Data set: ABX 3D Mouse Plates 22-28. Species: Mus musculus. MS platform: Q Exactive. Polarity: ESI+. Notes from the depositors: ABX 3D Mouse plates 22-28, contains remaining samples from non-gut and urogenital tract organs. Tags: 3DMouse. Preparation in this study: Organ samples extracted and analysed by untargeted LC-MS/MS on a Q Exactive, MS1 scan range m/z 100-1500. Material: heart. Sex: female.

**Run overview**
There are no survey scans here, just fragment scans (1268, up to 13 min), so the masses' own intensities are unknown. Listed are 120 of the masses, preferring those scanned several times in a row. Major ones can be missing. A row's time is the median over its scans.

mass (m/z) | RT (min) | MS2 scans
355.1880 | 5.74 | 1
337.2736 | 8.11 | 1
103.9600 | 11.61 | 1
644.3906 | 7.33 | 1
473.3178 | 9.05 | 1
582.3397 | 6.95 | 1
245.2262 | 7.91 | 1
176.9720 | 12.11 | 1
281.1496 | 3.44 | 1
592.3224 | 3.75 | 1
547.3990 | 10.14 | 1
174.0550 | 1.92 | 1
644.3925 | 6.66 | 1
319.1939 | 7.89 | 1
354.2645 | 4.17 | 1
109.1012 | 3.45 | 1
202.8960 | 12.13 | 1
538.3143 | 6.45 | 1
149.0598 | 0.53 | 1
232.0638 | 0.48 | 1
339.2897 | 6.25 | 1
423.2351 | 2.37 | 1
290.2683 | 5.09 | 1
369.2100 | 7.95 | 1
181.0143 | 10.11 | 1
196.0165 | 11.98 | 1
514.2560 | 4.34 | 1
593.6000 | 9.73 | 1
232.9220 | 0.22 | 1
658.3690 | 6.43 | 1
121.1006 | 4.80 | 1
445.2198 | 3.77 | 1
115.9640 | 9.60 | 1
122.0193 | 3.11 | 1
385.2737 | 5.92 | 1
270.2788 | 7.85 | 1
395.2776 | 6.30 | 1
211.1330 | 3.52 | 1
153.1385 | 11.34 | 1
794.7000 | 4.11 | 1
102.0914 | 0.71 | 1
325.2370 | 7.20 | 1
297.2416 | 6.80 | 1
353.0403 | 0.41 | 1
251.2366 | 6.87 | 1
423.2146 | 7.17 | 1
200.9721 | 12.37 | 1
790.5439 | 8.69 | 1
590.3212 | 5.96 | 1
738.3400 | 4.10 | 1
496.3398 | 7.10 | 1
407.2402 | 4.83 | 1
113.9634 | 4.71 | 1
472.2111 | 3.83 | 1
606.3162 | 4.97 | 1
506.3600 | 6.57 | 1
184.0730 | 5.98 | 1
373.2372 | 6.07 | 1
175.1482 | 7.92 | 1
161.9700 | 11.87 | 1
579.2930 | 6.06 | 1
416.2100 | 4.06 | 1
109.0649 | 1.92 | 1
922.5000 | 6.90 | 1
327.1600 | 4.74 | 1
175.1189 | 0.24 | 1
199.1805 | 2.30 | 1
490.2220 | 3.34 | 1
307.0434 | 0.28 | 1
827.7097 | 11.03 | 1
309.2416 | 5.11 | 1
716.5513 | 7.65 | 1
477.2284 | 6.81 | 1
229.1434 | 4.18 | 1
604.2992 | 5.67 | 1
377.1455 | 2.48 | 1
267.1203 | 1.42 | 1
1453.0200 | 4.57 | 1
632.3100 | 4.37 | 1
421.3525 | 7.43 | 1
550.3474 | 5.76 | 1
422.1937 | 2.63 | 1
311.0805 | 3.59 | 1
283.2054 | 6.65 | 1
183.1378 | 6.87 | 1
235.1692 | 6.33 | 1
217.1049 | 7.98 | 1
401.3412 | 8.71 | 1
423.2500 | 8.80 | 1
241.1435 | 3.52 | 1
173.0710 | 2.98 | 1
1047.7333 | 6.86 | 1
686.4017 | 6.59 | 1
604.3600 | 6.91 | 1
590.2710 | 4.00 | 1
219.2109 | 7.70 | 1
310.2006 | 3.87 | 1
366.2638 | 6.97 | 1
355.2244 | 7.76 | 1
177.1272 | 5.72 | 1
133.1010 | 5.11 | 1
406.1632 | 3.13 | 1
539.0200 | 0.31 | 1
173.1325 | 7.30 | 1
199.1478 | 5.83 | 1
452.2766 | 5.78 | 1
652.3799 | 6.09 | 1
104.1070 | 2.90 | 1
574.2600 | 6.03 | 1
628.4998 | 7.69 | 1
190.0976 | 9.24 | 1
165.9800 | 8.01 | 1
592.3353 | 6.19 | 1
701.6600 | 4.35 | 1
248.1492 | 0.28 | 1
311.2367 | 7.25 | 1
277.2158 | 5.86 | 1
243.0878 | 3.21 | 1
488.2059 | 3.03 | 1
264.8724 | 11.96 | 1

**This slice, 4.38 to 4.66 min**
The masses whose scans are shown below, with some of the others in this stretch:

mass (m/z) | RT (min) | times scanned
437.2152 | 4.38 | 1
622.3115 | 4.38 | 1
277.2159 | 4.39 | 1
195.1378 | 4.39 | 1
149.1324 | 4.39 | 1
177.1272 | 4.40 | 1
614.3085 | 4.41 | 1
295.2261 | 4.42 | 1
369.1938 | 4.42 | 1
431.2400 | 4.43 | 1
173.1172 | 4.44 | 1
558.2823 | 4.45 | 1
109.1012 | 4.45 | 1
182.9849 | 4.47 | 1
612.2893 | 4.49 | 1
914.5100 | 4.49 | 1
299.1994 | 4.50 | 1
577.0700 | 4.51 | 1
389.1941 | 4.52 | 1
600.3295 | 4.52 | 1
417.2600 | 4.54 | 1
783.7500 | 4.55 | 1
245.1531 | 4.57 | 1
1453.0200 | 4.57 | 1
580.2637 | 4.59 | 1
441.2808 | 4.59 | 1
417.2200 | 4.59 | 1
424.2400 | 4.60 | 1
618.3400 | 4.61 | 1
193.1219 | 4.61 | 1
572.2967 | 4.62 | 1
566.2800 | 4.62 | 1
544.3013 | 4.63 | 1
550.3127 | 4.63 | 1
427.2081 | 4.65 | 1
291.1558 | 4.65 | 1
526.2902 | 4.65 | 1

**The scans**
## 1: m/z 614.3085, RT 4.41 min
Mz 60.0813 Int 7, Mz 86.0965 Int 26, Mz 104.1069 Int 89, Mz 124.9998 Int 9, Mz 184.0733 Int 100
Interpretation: Best ion formula, uncertain: C30H49NO10P+. Estimated probability 0.90. Class: Glycerophospholipids.
Fragment ions:
60.0813: C3H10N+
86.0965: C5H12N+
104.1069: C5H14NO+
124.9998: C2H6O4P+
184.0733: C5H15NO4P+

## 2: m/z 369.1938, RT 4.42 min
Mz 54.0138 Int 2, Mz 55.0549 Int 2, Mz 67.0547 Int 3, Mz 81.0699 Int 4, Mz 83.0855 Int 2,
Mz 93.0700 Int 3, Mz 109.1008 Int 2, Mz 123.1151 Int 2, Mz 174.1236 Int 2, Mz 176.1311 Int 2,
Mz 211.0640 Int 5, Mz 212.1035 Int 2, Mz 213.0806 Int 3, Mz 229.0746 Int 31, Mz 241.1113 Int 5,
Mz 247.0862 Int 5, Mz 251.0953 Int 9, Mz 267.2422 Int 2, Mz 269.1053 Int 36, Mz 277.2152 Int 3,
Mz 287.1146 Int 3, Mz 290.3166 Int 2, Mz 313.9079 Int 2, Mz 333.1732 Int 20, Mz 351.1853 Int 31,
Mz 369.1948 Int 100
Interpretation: Mass differences fit 2 H2O to 333.1732. Fragments with one fitting formula: 174.1236 C7H16N3O2+, 109.1008 C8H13+, 93.0700 C7H9+, 83.0855 C6H11+, 81.0699 C6H9+, 67.0547 C5H7+, 55.0549 C4H7+.

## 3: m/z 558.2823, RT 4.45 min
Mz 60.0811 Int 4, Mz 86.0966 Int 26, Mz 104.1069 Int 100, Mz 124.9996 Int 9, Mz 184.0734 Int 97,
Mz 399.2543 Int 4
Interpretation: Tentative formulas, best first: C27H45NO9P+ 0.79; C32H41NNaO6+ 0.12. If right, neutral C27H44NO9P, [M+H]+. Under C27H45NO9P+: assigned product ions: 399.2543 C25H35O4+, 184.0734 C5H15NO4P+, 124.9996 C2H6O4P+, 104.1069 C5H14NO+, 86.0966 C5H12N+, 60.0811 C3H10N+.

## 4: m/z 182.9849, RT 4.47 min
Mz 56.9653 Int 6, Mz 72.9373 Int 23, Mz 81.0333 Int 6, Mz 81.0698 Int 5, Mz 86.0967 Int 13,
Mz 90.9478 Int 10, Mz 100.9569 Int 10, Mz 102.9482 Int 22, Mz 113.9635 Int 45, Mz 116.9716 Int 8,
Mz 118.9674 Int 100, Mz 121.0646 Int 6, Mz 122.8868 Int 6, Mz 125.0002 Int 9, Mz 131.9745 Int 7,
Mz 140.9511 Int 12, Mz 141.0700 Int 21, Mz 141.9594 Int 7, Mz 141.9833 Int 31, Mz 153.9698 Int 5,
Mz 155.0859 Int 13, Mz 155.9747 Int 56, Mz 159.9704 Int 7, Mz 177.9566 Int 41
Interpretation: Likely inorganic or metal-containing ion. Estimated probability 0.80.

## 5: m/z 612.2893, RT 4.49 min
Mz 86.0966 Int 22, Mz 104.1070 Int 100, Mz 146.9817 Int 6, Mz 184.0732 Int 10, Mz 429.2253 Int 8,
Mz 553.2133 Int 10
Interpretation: Best ion formula, uncertain: C28H48NNaO10P+. Estimated probability 0.66.
Fragment ions:
86.0966: C5H12N+
104.1070: C5H14NO+
146.9817: C2H5NaO4P+

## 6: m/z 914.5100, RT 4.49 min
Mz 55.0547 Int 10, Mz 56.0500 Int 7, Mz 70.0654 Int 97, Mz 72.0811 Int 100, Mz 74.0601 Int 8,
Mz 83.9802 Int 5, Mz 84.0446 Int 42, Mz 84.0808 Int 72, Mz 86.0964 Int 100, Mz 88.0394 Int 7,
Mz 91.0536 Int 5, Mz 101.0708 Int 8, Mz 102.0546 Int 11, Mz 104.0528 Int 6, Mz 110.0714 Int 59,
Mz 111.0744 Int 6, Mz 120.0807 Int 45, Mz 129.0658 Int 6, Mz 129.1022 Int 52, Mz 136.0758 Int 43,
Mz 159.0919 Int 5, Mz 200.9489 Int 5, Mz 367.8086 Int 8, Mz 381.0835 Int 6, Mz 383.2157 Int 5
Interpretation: Fragments with one fitting formula: 136.0758 C8H10NO+, 129.1022 C6H13N2O+, 129.0658 C5H9N2O2+, 120.0807 C8H10N+, 110.0714 C5H8N3+, 102.0546 C4H8NO2+, 101.0708 C4H9N2O+, 88.0394 C3H6NO2+, 86.0964 C5H12N+, 84.0808 C5H10N+, 84.0446 C4H6NO+, 74.0601 C3H8NO+, 72.0811 C4H10N+, 70.0654 C4H8N+, 56.0500 C3H6N+, 55.0547 C4H7+. Often a marker: 136.0758 (tyrosine immonium), 120.0807 (phenylalanine immonium), 110.0714 (histidine immonium); isomers are possible.

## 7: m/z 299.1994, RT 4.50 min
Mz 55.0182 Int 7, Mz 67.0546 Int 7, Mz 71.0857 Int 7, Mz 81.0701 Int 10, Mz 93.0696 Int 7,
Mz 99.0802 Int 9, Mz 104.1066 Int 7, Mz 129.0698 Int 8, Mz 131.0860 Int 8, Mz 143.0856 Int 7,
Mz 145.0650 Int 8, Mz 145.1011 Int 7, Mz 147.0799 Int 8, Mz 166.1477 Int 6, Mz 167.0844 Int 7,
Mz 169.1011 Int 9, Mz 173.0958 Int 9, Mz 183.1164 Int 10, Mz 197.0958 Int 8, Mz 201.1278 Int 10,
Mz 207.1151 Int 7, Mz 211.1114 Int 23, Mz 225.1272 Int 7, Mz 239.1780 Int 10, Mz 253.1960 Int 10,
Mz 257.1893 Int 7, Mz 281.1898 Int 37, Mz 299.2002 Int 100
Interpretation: Best ion formula, uncertain: C20H27O2+. Estimated probability 0.81.
Ranked candidates for C20H26O2 [M+H]+:
CC1=C2CCC3C(=C2CCC1=O)C=CC1(C)C3CCC1(C)O (0.16)
Dimethyltrienolone, CC1CC2=CC(=O)CCC2=C2C=CC3(C)C(CCC3(C)O)C21 (0.05)
something else (0.79)
Fragment ions:
55.0182: C3H3O+
67.0546: C5H7+
71.0857: C5H11+
81.0701: C6H9+
93.0696: C7H9+
99.0802: C6H11O+
129.0698: C10H9+
131.0860: C10H11+
143.0856: C11H11+
145.0650: C10H9O+
145.1011: C11H13+
147.0799: C10H11O+
169.1011: C13H13+
173.0958: C12H13O+
183.1164: C14H15+
197.0958: C14H13O+
201.1278: C14H17O+
211.1114: C15H15O+
225.1272: C16H17O+
253.1960: C19H25+
257.1893: C18H25O+
281.1898: C20H25O+
299.2002: C20H27O2+ precursor

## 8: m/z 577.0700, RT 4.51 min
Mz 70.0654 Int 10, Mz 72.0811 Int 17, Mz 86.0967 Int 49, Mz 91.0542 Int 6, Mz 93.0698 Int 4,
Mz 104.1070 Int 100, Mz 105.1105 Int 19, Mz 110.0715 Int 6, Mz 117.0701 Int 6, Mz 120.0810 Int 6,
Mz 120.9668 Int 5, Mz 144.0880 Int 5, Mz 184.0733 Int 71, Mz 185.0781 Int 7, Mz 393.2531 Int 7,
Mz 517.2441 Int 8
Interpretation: Fragments with one fitting formula: 120.0810 C8H10N+, 117.0701 C9H9+, 110.0715 C5H8N3+, 104.1070 C5H14NO+, 91.0542 C7H7+, 86.0967 C5H12N+, 72.0811 C4H10N+, 70.0654 C4H8N+. Often a marker: 104.1070 (choline); isomers are possible.

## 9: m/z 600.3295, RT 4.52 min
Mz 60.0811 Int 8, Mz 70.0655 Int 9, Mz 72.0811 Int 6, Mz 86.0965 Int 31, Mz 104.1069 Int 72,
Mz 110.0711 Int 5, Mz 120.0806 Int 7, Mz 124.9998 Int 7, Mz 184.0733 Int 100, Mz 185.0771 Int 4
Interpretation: C30H51NO9P+; most likely C30H50NO9P as [M+H]+. No structure assigned. Estimated probability 0.72. Class: Glycerophospholipids.
Fragment ions:
60.0811: C3H10N+
70.0655: C4H8N+
72.0811: C4H10N+
86.0965: C5H12N+
104.1069: C5H14NO+
120.0806: C8H10N+
124.9998: C2H6O4P+
184.0733: C5H15NO4P+

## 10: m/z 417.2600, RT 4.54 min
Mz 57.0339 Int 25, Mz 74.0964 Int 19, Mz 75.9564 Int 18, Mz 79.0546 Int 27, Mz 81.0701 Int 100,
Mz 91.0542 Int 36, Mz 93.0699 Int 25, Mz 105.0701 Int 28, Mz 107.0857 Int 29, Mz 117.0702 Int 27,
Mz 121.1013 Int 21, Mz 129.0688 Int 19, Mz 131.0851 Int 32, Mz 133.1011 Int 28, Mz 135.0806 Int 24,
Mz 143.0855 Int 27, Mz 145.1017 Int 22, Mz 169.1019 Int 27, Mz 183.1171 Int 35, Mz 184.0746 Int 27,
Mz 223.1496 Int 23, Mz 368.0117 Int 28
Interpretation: Fragments with one fitting formula: 169.1019 C13H13+, 145.1017 C11H13+, 143.0855 C11H11+, 135.0806 C9H11O+, 133.1011 C10H13+, 131.0851 C10H11+, 121.1013 C9H13+, 117.0702 C9H9+, 107.0857 C8H11+, 105.0701 C8H9+, 93.0699 C7H9+, 91.0542 C7H7+, 81.0701 C6H9+, 79.0546 C6H7+, 74.0964 C4H12N+, 57.0339 C3H5O+. Often a marker: 91.0542 (benzyl or tropylium); isomers are possible. Tentative formulas, best first: C20H37N2O7+ 0.12.

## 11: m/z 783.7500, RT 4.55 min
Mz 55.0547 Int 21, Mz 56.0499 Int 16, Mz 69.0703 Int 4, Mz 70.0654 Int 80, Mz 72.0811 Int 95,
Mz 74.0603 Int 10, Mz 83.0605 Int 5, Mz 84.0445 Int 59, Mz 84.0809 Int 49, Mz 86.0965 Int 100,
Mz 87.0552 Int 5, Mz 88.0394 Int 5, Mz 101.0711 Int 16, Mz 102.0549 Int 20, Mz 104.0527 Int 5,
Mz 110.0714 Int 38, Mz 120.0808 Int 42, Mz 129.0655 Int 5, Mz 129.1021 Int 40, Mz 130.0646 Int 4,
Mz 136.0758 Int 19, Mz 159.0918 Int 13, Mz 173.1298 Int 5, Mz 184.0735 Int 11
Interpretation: Fragments with one fitting formula: 159.0918 C10H11N2+, 136.0758 C8H10NO+, 129.1021 C6H13N2O+, 129.0655 C5H9N2O2+, 120.0808 C8H10N+, 110.0714 C5H8N3+, 102.0549 C4H8NO2+, 101.0711 C4H9N2O+, 87.0552 C3H7N2O+, 86.0965 C5H12N+, 84.0809 C5H10N+, 84.0445 C4H6NO+, 74.0603 C3H8NO+, 72.0811 C4H10N+, 70.0654 C4H8N+, 56.0499 C3H6N+, 55.0547 C4H7+. Often a marker: 136.0758 (tyrosine immonium), 120.0808 (phenylalanine immonium), 110.0714 (histidine immonium); isomers are possible.

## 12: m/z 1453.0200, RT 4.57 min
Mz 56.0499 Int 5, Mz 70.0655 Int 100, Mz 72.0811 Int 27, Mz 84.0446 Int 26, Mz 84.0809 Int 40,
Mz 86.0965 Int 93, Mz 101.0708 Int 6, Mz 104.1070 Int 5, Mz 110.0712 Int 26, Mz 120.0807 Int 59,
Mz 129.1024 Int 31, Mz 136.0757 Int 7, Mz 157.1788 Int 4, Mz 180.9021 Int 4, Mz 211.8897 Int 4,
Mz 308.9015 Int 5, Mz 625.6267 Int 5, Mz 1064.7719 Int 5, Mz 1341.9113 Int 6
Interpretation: Fragments with one fitting formula: 136.0757 C8H10NO+, 129.1024 C6H13N2O+, 120.0807 C8H10N+, 110.0712 C5H8N3+, 104.1070 C5H14NO+, 101.0708 C4H9N2O+, 86.0965 C5H12N+, 84.0809 C5H10N+, 84.0446 C4H6NO+, 72.0811 C4H10N+, 70.0655 C4H8N+. Often a marker: 120.0807 (phenylalanine immonium), 110.0712 (histidine immonium), 86.0965 (leucine or isoleucine immonium); isomers are possible.

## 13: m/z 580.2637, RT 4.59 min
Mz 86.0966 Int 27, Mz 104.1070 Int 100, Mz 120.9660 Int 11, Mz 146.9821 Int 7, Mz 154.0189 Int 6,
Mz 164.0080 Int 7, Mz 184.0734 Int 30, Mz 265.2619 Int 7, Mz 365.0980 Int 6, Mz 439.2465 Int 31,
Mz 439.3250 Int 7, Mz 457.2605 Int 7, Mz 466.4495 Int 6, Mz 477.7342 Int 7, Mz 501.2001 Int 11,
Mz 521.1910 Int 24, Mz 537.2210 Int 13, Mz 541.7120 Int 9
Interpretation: Mass differences fit C3H9N to 521.1910, C2H8NO4P to 439.2465. Fragments with one fitting formula: 104.1070 C5H14NO+, 86.0966 C5H12N+. Often a marker: 104.1070 (choline); isomers are possible.

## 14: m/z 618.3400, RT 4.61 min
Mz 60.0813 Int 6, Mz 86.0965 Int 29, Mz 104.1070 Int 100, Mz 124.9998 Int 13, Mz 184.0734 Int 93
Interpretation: C30H53NO10P+; most likely C30H52NO10P as [M+H]+. No structure assigned. Estimated probability 0.75. Class: Glycerophospholipids.
Fragment ions:
60.0813: C3H10N+
86.0965: C5H12N+
104.1070: C5H14NO+
124.9998: C2H6O4P+
184.0734: C5H15NO4P+

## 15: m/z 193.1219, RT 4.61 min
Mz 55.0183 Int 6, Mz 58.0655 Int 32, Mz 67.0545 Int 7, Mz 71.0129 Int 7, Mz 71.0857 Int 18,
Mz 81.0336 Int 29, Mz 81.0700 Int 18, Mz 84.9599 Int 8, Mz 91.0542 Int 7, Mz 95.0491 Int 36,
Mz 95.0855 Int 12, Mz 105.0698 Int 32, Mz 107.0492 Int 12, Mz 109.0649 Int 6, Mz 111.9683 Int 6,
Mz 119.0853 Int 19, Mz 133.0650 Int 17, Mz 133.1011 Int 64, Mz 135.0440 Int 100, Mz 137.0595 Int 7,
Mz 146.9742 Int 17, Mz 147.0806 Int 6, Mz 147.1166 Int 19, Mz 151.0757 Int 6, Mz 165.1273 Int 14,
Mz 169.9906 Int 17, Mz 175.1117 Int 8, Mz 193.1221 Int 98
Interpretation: [M+H-H2O]+ of C12H18O3; a weak lead is Jasmonic acid, CCC=CCC1C(=O)CCC1CC(=O)O or something close to it. Estimated probability 0.63.
Ranked candidates for C12H18O3 [M+H-H2O]+:
Jasmonic acid, CCC=CCC1C(=O)CCC1CC(=O)O (0.27)
something else (0.73)
Fragment ions:
55.0183: C3H3O+
67.0545: C5H7+
71.0129: C3H3O2+
71.0857: C5H11+
81.0336: C5H5O+
81.0700: C6H9+
91.0542: C7H7+
95.0491: C6H7O+
95.0855: C7H11+
105.0698: C8H9+
107.0492: C7H7O+
109.0649: C7H9O+
119.0853: C9H11+
133.0650: C9H9O+
133.1011: C10H13+
135.0440: C8H7O2+
137.0595: C8H9O2+
147.0806: C10H11O+
147.1166: C11H15+
151.0757: C9H11O2+
165.1273: C11H17O+
175.1117: C12H15O+
193.1221: C12H17O2+ precursor

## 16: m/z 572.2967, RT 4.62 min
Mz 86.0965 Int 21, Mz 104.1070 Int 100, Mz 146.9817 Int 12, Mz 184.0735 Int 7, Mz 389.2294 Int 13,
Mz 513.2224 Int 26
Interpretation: Best ion formula, uncertain: C26H48NNaO9P+. Estimated probability 0.56.
Fragment ions:
86.0965: C5H12N+
104.1070: C5H14NO+
146.9817: C2H5NaO4P+
513.2224: C23H39NaO9P+

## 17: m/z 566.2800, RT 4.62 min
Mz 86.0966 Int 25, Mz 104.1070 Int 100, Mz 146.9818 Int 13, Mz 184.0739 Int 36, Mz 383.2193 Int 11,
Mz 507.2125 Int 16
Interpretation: Fragments with one fitting formula: 104.1070 C5H14NO+, 86.0966 C5H12N+. Often a marker: 104.1070 (choline); isomers are possible.

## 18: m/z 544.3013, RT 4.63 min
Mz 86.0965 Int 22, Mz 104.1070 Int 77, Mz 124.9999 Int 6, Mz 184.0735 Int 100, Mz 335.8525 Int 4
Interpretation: Fragments with one fitting formula: 104.1070 C5H14NO+, 86.0965 C5H12N+. Often a marker: 104.1070 (choline); isomers are possible. Tentative formulas, best first: C29H42N3O7+ 0.15.

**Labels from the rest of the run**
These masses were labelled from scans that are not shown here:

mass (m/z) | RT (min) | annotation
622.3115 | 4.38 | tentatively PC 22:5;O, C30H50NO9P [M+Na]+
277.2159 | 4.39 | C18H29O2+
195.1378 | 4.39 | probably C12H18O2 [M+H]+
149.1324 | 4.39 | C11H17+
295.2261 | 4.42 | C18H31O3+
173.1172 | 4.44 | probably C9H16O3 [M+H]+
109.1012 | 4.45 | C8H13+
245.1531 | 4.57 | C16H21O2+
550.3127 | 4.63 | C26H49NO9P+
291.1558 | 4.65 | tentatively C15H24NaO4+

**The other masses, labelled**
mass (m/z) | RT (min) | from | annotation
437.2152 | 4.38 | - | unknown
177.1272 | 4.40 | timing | probably [M+H-H2O]+ of the molecule that gives 195.1378 (C12H18O2)
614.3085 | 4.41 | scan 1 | tentatively C30H49NO10P+
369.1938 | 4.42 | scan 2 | unknown
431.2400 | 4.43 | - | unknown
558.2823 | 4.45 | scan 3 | unknown
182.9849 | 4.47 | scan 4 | probably an inorganic or metal-containing ion
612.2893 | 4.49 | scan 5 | tentatively C28H48NNaO10P+
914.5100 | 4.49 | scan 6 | unknown
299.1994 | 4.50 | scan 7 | tentatively C20H27O2+
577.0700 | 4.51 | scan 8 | unknown
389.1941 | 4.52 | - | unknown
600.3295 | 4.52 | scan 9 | probably C30H50NO9P [M+H]+
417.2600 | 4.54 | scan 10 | unknown
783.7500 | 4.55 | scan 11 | unknown
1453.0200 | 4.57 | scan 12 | unknown
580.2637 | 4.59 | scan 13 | unknown
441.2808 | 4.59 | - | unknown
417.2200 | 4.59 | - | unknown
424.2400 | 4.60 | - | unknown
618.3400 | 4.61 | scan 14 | probably C30H52NO10P [M+H]+
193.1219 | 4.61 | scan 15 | tentatively Jasmonic acid or an isomer, C12H18O3 [M+H-H2O]+
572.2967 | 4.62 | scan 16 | tentatively C26H48NNaO9P+
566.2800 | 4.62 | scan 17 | unknown
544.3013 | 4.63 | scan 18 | unknown
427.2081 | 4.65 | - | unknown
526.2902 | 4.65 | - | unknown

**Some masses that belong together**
- At 4.39 min, 2 masses probably come from one molecule, C12H18O2: 195.1378 [M+H]+ and 177.1272 [M+H-H2O]+.